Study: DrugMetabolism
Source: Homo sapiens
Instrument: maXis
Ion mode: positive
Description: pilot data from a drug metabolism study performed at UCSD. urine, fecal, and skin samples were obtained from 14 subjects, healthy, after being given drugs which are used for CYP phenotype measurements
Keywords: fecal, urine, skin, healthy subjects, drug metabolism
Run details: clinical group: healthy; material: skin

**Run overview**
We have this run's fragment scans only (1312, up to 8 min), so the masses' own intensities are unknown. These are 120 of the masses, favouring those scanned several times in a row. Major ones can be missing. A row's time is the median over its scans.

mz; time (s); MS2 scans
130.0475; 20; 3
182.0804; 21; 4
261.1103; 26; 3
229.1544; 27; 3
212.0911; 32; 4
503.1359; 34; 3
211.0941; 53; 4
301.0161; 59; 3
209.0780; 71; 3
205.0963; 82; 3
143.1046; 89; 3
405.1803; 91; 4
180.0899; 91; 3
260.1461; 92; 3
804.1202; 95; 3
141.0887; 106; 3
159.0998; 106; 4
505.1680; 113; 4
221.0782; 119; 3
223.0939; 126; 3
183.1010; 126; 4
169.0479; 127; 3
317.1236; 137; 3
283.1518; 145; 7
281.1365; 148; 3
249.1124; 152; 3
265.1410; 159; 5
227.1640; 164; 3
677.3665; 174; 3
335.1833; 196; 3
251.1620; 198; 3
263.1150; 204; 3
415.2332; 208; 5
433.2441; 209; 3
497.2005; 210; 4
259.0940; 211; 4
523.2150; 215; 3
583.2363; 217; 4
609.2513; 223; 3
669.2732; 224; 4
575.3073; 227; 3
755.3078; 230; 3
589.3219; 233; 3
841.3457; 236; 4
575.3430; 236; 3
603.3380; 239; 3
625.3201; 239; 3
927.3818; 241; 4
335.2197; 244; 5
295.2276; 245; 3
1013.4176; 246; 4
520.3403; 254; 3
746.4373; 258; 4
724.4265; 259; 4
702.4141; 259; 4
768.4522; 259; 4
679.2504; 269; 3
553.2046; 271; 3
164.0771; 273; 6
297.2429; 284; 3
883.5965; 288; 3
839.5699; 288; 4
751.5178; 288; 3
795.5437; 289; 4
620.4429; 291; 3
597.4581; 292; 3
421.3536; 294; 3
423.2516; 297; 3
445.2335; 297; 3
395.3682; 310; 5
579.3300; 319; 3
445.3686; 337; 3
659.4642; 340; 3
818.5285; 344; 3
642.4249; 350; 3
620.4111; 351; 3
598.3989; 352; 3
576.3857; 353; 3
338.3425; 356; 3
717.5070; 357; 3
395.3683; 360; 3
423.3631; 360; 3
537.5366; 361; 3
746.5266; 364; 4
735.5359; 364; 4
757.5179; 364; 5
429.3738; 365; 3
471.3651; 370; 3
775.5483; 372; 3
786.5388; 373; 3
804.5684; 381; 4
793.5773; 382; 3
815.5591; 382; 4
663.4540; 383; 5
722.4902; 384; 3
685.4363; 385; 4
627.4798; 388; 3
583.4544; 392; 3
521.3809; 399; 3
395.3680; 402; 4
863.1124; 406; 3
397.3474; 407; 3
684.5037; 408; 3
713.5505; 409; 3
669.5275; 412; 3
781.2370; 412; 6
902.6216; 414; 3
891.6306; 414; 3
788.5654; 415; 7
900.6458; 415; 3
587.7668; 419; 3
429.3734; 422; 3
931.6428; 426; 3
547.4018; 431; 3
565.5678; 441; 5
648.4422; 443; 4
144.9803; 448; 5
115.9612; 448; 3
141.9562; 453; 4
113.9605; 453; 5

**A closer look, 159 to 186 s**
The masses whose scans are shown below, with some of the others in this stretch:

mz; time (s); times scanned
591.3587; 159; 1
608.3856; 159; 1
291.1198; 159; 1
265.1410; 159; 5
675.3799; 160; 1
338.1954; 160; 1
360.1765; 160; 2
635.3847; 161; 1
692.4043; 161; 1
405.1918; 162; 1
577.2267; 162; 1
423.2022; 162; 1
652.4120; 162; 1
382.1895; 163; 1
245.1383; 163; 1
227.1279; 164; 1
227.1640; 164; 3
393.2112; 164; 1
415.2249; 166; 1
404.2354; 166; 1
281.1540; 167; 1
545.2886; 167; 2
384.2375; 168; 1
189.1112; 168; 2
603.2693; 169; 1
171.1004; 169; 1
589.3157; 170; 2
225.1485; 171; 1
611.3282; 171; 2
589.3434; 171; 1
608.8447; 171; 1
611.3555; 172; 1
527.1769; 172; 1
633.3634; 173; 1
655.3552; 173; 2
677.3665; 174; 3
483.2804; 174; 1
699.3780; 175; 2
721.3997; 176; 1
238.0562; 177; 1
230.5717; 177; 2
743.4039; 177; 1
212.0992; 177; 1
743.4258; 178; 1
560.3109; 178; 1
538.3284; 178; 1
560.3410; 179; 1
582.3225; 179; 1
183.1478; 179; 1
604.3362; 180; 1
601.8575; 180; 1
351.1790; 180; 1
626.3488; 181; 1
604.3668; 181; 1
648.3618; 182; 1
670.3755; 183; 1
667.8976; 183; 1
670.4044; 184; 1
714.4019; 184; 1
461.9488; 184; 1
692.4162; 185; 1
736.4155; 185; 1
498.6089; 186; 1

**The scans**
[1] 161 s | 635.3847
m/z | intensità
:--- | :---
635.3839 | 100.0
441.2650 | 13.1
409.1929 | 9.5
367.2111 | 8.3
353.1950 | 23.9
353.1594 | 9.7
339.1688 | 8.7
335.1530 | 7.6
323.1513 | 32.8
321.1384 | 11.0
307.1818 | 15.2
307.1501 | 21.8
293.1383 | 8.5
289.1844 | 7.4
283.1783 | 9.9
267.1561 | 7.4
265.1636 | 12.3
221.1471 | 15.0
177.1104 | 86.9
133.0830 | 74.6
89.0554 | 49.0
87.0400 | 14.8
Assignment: Best ion formula, uncertain: C28H59O15+. A better scan would help confirm this.

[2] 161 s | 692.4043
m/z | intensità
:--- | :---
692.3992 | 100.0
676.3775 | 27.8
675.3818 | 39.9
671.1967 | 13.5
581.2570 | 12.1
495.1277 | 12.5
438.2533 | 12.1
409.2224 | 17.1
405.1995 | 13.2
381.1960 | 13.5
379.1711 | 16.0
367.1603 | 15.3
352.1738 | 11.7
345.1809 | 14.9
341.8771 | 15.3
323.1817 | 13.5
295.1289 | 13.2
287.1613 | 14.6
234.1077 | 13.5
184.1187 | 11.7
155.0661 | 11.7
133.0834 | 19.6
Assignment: The ion is C30H62NO16+. A better scan would help confirm this.

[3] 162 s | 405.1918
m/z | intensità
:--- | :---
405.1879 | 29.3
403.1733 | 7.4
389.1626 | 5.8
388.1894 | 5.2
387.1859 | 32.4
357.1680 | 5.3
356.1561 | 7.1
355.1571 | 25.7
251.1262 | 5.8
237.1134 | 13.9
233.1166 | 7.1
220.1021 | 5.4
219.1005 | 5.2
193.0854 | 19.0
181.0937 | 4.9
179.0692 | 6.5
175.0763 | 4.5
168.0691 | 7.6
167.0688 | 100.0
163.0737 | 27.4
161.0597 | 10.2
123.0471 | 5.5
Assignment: Likely formula C22H28O7 ([M+H]+, ion C22H29O7+).
Candidates, with the chance of each: 5,5'-Dimethoxysecoisolariciresinol, COc1cc(CC(CO)C(CO)Cc2cc(OC)c(O)c(OC)c2)cc(OC)c1O as [M+H-H2O]+ 0.08; COc1cc(CC2COCC2Cc2cc(OC)c(O)c(OC)c2)cc(OC)c1O as [M+H]+ (in silico) 0.07; COc1cc(CCC(=O)CC(O)CCc2cc(OC)c(O)c(OC)c2)ccc1O as [M+H]+ 0.04; COc1cc(CCC2CC(O)CC(c3cc(OC)c(O)c(OC)c3)O2)ccc1O as [M+H]+ 0.04; other 0.77

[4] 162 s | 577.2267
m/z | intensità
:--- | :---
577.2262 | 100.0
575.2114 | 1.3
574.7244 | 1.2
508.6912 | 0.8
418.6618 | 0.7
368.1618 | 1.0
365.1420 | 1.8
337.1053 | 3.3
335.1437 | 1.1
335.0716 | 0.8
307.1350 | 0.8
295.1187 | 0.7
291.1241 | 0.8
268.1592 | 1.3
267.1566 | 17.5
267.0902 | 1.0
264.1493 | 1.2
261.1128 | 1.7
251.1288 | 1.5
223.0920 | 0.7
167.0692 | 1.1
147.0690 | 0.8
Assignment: Likely formula C27H38O12 ([M+Na]+, ion C27H38NaO12+). Another ion of the same compound would help confirm this.

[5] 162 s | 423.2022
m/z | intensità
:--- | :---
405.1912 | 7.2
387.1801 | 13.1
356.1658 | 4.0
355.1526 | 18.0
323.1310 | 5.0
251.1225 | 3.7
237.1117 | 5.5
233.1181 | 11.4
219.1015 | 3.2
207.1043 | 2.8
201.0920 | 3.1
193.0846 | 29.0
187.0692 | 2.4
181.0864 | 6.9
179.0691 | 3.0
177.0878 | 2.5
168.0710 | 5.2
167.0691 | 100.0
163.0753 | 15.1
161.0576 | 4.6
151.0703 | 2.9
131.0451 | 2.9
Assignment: Precursor loses 2 H2O to 387.1801. Fragment formulas: 355.1526 C21H23O5+, 193.0846 C11H13O3+, 167.0691 C9H11O3+, 163.0753 C10H11O2+. Tentatively 5,5'-Dimethoxysecoisolariciresinol, COc1cc(CC(CO)C(CO)Cc2cc(OC)c(O)c(OC)c2)cc(OC)c1O (C22H30O8, [M+H]+). Likely class: Dibenzylbutane lignans.
Candidates for C22H30O8 [M+H]+, with the chance of each: 5,5'-Dimethoxysecoisolariciresinol, COc1cc(CC(CO)C(CO)Cc2cc(OC)c(O)c(OC)c2)cc(OC)c1O 0.57; other 0.43

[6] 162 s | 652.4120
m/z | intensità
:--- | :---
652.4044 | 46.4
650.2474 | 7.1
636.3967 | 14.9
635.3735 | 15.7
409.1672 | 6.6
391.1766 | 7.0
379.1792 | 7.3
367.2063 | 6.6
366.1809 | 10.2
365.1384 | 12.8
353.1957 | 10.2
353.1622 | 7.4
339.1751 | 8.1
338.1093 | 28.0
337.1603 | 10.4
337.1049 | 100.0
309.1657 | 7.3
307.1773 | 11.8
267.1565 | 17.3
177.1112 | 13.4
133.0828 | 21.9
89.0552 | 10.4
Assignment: Best ion formula, uncertain: C28H62NO15+. A better scan would help confirm this.

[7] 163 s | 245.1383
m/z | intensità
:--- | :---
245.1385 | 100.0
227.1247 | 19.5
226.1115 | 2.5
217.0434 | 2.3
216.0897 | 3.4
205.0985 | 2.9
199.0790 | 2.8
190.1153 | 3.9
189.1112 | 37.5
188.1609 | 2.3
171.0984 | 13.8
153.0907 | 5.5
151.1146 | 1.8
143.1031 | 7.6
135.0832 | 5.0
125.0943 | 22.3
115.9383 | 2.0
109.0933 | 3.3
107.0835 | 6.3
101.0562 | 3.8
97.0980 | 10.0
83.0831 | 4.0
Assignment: Best ion formula, uncertain: C12H21O5+. A better scan would help confirm this.

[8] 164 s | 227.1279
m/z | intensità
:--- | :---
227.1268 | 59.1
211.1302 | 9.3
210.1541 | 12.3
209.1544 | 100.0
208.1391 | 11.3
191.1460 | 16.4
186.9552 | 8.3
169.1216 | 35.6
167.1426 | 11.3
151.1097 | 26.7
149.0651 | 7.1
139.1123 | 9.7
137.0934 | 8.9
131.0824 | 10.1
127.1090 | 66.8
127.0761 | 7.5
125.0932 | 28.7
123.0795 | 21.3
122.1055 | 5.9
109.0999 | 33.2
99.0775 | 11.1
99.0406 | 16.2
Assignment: Best ion formula, uncertain: C12H19O4+. A better scan would help confirm this. Some main peaks are unassigned, so the spectrum may be mixed.

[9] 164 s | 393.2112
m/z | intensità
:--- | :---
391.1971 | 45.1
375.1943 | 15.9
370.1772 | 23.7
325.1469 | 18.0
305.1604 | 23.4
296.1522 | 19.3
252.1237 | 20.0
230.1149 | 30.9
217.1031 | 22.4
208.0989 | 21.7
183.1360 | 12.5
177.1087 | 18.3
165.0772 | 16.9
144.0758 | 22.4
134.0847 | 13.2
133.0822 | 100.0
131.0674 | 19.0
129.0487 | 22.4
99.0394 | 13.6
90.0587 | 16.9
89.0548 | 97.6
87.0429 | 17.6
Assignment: Precursor loses C5H8 to 325.1469. Fragments with one fitting formula: 87.0429 C4H7O2+.

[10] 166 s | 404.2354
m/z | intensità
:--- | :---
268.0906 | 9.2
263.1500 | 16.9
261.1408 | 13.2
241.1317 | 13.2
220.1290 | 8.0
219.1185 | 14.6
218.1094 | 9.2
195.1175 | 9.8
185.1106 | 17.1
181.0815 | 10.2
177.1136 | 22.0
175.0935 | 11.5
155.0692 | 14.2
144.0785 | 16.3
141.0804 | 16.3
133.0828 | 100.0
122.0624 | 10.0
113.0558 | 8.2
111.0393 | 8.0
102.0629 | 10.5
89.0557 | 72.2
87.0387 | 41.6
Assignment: Best ion formula, uncertain: C22H34N3O2S+. This spectrum alone may not be enough to confirm it.

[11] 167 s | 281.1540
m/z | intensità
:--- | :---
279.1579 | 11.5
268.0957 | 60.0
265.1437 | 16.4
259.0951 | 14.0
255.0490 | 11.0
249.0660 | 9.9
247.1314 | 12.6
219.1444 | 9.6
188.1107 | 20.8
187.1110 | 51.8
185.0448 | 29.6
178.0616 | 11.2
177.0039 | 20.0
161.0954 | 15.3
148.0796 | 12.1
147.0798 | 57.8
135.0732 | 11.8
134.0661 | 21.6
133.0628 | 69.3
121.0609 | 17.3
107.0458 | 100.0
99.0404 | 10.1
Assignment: Best ion formula, uncertain: C19H21O2+. Some main peaks are unassigned, so the spectrum may be mixed.

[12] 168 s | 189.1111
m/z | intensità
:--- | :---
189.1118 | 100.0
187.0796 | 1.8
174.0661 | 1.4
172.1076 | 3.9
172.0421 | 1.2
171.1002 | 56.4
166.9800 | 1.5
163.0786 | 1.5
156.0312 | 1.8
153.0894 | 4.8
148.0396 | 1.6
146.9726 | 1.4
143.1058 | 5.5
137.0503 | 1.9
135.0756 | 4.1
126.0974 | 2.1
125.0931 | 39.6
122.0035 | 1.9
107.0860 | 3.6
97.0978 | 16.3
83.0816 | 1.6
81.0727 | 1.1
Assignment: [M+H]+ of Azelaic acid (C9H16O4); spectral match. O=C(O)CCCCCCCC(=O)O Shorthand FA 9:1;O2. Belongs to Lipids and lipid-like molecules > Fatty Acyls.

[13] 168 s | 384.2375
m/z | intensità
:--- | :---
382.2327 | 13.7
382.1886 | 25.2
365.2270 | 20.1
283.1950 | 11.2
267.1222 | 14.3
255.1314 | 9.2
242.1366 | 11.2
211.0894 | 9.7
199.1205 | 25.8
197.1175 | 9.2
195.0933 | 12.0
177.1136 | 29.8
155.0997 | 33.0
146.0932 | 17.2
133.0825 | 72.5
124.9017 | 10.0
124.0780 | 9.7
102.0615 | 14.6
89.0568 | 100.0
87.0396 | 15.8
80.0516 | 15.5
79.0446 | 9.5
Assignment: The ion is C18H35NNaO6+. Another ion of the same compound would help confirm this.

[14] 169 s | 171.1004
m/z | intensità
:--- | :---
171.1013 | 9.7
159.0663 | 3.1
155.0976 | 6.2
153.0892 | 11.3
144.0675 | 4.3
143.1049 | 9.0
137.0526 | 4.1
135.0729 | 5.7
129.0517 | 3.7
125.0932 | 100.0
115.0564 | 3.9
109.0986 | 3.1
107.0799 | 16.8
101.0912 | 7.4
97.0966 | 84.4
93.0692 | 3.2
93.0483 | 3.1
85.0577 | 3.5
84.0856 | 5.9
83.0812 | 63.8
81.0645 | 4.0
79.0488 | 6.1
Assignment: Elutes with scan 12, and the two masses fit one molecule, C9H16O4, as [M+H]+ there and [M+H-H2O]+ here. So this ion is probably C9H15O3+.

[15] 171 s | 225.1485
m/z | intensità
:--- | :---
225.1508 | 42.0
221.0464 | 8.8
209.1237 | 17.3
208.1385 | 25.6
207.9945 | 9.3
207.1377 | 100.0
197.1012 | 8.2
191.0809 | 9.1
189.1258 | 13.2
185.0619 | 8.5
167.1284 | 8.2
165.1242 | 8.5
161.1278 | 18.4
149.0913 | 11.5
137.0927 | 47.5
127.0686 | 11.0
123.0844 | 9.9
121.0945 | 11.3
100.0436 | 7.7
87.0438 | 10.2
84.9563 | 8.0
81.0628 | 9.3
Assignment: Precursor loses H2O to 207.1377, 2 H2O to 189.1258. The ion is C13H21O3+.

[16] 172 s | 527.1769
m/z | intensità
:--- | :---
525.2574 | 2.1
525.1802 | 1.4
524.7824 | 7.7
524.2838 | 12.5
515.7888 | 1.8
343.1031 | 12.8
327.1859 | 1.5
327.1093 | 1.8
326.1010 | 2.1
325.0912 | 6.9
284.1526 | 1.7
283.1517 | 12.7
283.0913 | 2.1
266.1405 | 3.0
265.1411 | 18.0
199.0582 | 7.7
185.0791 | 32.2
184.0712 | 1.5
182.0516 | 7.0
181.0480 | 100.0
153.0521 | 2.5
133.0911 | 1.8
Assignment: [M+H]+ of C24H30O13; a weak lead is COc1cc(C(=O)OCC2OC(Oc3cc(OC)c(OC)c(OC)c3)C(O)C(O)C2O)cc(OC)c1O or something close to it. Likely class: Tannins.
Candidates for C24H30O13 [M+H]+, with the chance of each: COc1cc(C(=O)OCC2OC(Oc3cc(OC)c(OC)c(OC)c3)C(O)C(O)C2O)cc(OC)c1O 0.12; COc1cc(OC)c(OC2OC(COC(=O)c3cc(OC)c(O)c(OC)c3)C(O)C(O)C2O)c(OC)c1 (in silico) 0.04; other 0.84

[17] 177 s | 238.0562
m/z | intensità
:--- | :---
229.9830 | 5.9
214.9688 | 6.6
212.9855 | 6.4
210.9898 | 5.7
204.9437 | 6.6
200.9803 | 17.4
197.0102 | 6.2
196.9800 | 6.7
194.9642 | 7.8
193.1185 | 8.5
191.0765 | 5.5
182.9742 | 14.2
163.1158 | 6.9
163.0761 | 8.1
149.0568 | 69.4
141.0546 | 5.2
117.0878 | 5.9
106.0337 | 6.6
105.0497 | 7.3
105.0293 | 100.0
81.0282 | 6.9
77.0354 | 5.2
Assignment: Not annotated.

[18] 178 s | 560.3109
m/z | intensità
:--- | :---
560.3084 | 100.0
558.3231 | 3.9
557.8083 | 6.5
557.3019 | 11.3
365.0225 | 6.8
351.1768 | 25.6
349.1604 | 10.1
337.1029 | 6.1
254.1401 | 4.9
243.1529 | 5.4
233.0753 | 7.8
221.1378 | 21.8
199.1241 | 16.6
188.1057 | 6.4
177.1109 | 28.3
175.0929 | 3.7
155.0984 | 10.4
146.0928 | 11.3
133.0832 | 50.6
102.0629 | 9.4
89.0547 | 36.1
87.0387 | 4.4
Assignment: Best ion formula, uncertain: C27H46NO11+. Another ion of the same compound would help confirm this.

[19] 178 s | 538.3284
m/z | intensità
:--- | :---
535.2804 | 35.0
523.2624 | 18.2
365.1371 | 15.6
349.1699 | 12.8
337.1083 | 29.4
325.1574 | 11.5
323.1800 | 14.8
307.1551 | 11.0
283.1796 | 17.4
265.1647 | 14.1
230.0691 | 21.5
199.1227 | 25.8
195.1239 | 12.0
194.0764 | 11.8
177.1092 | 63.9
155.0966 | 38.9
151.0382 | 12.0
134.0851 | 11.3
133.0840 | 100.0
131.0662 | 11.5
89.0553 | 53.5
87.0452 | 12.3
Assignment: Fragments with one fitting formula: 87.0452 C4H7O2+.

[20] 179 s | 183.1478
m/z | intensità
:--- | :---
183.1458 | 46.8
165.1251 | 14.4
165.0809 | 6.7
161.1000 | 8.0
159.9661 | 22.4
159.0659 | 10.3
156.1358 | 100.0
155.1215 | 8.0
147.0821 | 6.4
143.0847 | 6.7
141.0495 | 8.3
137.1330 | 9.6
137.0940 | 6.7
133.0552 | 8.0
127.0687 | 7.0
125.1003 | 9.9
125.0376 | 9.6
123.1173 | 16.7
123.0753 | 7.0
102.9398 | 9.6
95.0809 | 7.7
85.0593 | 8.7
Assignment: Precursor loses HCN to 156.1358. The ion is C10H19N2O+. A better scan would help confirm this. Some main peaks are unassigned, so the spectrum may be mixed.

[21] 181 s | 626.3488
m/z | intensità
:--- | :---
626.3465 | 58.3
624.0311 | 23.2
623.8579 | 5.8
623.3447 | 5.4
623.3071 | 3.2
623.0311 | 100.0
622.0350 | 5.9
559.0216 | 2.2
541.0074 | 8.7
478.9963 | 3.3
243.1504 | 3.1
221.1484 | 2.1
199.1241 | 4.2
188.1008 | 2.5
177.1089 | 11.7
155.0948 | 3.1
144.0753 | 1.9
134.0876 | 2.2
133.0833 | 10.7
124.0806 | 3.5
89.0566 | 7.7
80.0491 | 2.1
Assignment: Best ion formula, uncertain: C32H52NO11+. A better scan would help confirm this. Some main peaks are unassigned, so the spectrum may be mixed.

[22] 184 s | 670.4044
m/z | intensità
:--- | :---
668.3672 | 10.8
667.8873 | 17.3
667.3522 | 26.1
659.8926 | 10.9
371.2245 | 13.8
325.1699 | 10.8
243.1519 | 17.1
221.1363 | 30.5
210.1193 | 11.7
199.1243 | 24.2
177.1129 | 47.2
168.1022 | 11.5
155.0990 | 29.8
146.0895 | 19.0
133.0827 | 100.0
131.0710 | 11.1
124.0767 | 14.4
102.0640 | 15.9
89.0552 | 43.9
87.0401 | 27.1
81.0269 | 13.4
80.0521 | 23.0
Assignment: Fragments with one fitting formula: 124.0767 C7H10NO+, 102.0640 C3H8N3O+.

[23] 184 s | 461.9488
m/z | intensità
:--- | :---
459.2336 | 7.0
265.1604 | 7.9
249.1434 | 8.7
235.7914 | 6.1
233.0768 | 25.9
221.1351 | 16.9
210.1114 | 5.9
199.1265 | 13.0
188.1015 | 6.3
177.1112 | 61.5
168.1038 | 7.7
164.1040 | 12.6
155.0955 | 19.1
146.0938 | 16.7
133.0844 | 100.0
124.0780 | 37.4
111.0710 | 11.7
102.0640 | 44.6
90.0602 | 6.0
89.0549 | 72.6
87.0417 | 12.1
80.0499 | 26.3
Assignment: Fragments with one fitting formula: 102.0640 C3H8N3O+, 80.0499 C5H6N+.

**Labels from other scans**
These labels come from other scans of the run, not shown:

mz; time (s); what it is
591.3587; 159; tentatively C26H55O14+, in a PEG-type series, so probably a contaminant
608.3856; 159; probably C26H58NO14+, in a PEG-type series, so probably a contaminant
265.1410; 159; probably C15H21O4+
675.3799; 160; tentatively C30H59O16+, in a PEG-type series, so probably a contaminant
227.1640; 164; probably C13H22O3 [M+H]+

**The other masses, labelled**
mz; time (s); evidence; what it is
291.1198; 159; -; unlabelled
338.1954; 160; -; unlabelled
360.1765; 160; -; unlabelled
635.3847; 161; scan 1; tentatively C28H59O15+, in a PEG-type series, so probably a contaminant
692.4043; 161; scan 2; probably C30H62NO16+
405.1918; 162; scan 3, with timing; probably [M+H-H2O]+ of the molecule that gives 423.2022 (tentatively 5,5'-Dimethoxysecoisolariciresinol)
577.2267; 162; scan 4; probably C27H38O12 [M+Na]+
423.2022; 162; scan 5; tentatively 5,5'-Dimethoxysecoisolariciresinol, C22H30O8 [M+H]+
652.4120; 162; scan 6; tentatively C28H62NO15+, in a PEG-type series, so probably a contaminant
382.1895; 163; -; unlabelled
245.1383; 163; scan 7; tentatively C12H21O5+
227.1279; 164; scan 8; tentatively C12H19O4+ (the spectrum may be mixed)
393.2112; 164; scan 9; unlabelled
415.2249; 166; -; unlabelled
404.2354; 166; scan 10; tentatively C22H34N3O2S+
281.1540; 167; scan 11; tentatively C19H21O2+ (the spectrum may be mixed)
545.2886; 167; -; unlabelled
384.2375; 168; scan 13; probably C18H35NNaO6+
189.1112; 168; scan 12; putatively Azelaic acid, C9H16O4 [M+H]+
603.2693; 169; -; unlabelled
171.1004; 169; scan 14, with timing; probably [M+H-H2O]+ of the molecule that gives 189.1112 (putatively Azelaic acid)
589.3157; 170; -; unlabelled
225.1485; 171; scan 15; probably C13H21O3+
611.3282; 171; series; probably a PEG-type polymer or detergent, in a series with steps of C2H4O
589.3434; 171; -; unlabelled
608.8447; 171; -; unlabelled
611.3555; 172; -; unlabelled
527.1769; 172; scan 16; tentatively COc1cc(C(=O)OCC2OC(Oc3cc(OC)c(OC)c(OC)c3)C(O)C(O)C2O)cc(OC)c1O or an isomer, C24H30O13 [M+H]+
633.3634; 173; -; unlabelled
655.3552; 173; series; probably a PEG-type polymer or detergent, in a series with steps of C2H4O
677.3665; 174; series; probably a PEG-type polymer or detergent, in a series with steps of C2H4O
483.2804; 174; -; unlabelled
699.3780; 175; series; probably a PEG-type polymer or detergent, in a series with steps of C2H4O
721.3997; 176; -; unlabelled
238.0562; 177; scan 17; unlabelled
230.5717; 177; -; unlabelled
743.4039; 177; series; probably a PEG-type polymer or detergent, in a series with steps of C2H4O
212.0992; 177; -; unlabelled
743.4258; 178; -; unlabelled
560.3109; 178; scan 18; tentatively C27H46NO11+, in a PEG-type series, so probably a contaminant
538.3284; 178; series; probably a PEG-type polymer or detergent, in a series with steps of C2H4O
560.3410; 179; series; probably a PEG-type polymer or detergent, in a series with steps of C2H4O
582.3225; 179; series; probably a PEG-type polymer or detergent, in a series with steps of C2H4O
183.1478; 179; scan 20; probably C10H19N2O+ (the spectrum may be mixed)
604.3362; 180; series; probably a PEG-type polymer or detergent, in a series with steps of C2H4O
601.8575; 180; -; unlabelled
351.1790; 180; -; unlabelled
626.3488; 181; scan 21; tentatively C32H52NO11+ (the spectrum may be mixed), in a PEG-type series, so probably a contaminant
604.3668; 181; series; probably a PEG-type polymer or detergent, in a series with steps of C2H4O
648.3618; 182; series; probably a PEG-type polymer or detergent, in a series with steps of C2H4O
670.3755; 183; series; probably a PEG-type polymer or detergent, in a series with steps of C2H4O
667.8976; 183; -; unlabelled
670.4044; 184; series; probably a PEG-type polymer or detergent, in a series with steps of C2H4O
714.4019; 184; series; probably a PEG-type polymer or detergent, in a series with steps of C2H4O
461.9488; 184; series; probably a PEG-type polymer or detergent, in a series with steps of C2H4O
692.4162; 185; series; probably a PEG-type polymer or detergent, in a series with steps of C2H4O
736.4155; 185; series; probably a PEG-type polymer or detergent, in a series with steps of C2H4O
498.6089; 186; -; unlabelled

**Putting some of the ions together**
- At 162 s, 2 masses probably come from one molecule, tentatively 5,5'-Dimethoxysecoisolariciresinol (C22H30O8): 423.2022 [M+H]+ and 405.1918 [M+H-H2O]+.
- At 168 s, 2 masses probably come from one molecule, putatively Azelaic acid (C9H16O4): 189.1112 [M+H]+ and 171.1004 [M+H-H2O]+.